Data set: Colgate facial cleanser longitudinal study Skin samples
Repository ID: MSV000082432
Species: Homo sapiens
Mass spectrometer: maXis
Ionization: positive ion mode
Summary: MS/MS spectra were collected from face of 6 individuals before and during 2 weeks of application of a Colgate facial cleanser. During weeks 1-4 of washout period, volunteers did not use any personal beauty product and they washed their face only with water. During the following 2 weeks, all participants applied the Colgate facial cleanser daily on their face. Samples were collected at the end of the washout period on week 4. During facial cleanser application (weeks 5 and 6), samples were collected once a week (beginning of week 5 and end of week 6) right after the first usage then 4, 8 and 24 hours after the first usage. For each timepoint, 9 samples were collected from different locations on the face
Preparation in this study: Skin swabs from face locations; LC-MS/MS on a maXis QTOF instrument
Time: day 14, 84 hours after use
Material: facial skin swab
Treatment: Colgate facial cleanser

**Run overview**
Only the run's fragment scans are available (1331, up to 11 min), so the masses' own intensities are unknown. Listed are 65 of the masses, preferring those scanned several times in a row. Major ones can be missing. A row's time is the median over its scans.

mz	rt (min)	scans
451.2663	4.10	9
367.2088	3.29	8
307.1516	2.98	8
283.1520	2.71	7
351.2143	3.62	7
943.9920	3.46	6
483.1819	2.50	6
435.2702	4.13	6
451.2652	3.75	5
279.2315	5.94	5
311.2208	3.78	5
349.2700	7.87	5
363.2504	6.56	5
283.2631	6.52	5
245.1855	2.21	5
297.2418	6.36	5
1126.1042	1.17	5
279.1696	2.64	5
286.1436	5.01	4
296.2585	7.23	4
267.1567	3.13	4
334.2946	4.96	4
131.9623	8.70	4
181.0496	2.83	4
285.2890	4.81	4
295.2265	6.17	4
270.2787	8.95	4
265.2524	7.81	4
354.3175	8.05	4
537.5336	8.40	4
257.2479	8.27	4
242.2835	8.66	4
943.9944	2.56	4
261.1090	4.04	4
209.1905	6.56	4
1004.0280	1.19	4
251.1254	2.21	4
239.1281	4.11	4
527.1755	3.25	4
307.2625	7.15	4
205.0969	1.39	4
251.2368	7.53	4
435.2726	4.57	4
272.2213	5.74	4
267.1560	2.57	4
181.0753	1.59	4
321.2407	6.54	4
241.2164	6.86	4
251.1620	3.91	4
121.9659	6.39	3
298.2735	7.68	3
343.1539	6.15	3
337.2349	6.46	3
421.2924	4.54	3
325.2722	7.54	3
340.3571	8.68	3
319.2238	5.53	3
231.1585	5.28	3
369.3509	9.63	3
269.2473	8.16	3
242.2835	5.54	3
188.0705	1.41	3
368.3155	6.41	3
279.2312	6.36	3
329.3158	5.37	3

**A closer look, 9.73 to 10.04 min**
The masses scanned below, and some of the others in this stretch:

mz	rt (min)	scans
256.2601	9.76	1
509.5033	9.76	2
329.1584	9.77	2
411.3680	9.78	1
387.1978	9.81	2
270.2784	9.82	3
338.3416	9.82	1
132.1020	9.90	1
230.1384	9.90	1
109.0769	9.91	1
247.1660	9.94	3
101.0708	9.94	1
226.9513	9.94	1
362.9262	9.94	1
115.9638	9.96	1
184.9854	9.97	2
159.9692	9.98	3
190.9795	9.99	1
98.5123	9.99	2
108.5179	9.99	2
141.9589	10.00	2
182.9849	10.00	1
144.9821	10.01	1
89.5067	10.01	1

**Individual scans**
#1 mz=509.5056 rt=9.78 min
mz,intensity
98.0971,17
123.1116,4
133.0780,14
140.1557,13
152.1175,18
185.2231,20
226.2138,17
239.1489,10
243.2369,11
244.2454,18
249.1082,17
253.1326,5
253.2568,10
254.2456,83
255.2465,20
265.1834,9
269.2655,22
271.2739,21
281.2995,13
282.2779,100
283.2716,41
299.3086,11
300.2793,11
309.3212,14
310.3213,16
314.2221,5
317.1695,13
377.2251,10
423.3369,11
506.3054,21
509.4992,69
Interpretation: Best ion formula, uncertain: C32H65N2O2+. This scan alone may not settle the call. Estimated probability 0.77.
Peaks:
- 98.0971 = C6H12N+
- 254.2456 = C16H32NO+
- 271.2739 = C16H35N2O+
- 282.2779 = C18H36NO+
- 283.2716 = C17H35N2O+
- 509.4992 = C32H65N2O2+ (precursor)
Candidates for C32H64N2O2 [M+H]+, with the chance of each:
- 10% N-[2-(tetradecanoylamino)ethyl]hexadecanamide, CCCCCCCCCCCCCCCC(=O)NCCNC(=O)CCCCCCCCCCCCC
- 90% something else

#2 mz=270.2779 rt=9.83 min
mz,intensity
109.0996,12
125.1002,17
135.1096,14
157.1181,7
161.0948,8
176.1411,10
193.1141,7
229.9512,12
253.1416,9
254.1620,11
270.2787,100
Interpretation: Best ion formula, uncertain: C17H36NO+. This scan alone may not settle the call.

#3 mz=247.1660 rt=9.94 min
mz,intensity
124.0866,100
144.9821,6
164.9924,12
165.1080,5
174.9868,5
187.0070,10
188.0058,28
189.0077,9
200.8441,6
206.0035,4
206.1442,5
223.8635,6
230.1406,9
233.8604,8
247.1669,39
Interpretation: Best ion formula, uncertain: C12H19N6+. This scan alone may not settle the call. Estimated probability 0.90.
Peaks:
- 124.0866 = C6H10N3+ loss of C6H9N3
- 230.1406 = C12H16N5+ loss of NH3
- 247.1669 = C12H19N6+ (precursor)

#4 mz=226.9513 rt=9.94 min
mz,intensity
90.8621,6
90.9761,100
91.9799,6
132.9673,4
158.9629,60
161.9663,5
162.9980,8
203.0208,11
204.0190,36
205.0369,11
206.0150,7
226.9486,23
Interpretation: Likely salt cluster ion. Estimated probability 0.80.

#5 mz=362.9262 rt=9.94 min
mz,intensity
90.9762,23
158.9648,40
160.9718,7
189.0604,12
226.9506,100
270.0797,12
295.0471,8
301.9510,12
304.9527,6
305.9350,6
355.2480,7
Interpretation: Likely salt cluster ion. Estimated probability 0.80.

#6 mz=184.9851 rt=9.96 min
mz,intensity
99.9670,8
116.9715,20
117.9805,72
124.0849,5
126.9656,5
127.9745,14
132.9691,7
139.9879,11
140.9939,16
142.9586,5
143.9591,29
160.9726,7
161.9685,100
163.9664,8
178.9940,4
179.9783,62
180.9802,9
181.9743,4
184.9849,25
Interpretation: Likely inorganic or metal-containing ion. Estimated probability 0.80.

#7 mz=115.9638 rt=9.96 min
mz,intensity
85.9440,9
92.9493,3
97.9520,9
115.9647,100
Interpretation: Likely inorganic or metal-containing ion. Estimated probability 0.80.

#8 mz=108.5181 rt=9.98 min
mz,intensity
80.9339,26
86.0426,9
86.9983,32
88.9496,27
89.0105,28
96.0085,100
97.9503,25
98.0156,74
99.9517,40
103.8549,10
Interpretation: Likely inorganic or metal-containing ion. This scan alone may not settle the call. Estimated probability 0.76.

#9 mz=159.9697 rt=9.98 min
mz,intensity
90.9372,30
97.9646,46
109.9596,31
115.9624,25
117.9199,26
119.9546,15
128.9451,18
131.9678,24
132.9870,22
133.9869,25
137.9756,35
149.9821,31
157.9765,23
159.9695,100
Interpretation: Best ion formula, uncertain: C4H2NO4S+. This scan alone may not settle the call. Much of the strong signal is not assigned to this ion.

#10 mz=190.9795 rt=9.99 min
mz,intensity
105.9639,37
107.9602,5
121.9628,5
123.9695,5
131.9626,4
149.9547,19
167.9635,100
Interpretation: Likely inorganic or metal-containing ion. Estimated probability 0.80.

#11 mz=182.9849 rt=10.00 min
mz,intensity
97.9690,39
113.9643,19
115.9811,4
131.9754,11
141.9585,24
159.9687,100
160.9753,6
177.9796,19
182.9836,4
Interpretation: Likely inorganic or metal-containing ion. Estimated probability 0.80.

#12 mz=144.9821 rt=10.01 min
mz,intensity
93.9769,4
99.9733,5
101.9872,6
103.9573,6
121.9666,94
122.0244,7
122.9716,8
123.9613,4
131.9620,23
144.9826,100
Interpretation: Likely inorganic or metal-containing ion. Estimated probability 0.80.

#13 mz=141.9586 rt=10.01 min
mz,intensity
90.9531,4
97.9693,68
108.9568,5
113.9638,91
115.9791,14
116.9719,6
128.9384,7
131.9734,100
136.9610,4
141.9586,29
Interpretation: Likely inorganic or metal-containing ion. Estimated probability 0.80.

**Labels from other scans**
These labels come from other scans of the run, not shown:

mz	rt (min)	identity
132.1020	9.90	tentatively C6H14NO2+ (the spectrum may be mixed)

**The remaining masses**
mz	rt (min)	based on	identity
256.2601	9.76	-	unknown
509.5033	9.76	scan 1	tentatively C32H65N2O2+
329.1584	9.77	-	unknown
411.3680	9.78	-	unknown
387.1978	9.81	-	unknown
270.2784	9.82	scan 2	tentatively C17H36NO+
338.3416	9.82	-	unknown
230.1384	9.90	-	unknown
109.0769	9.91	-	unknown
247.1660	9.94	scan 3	tentatively C12H19N6+
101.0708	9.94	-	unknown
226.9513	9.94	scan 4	probably a salt cluster ion
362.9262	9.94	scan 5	probably a salt cluster ion
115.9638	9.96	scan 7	probably an inorganic or metal-containing ion
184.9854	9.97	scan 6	probably an inorganic or metal-containing ion
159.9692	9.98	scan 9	tentatively C4H2NO4S+ (the spectrum may be mixed)
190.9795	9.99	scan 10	probably an inorganic or metal-containing ion
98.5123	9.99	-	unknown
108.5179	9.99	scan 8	probably an inorganic or metal-containing ion
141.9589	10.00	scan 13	probably an inorganic or metal-containing ion
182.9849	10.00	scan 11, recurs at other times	probably an inorganic or metal-containing ion (perhaps background, or a peak's tail)
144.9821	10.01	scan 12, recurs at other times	probably an inorganic or metal-containing ion (perhaps background, or a peak's tail)
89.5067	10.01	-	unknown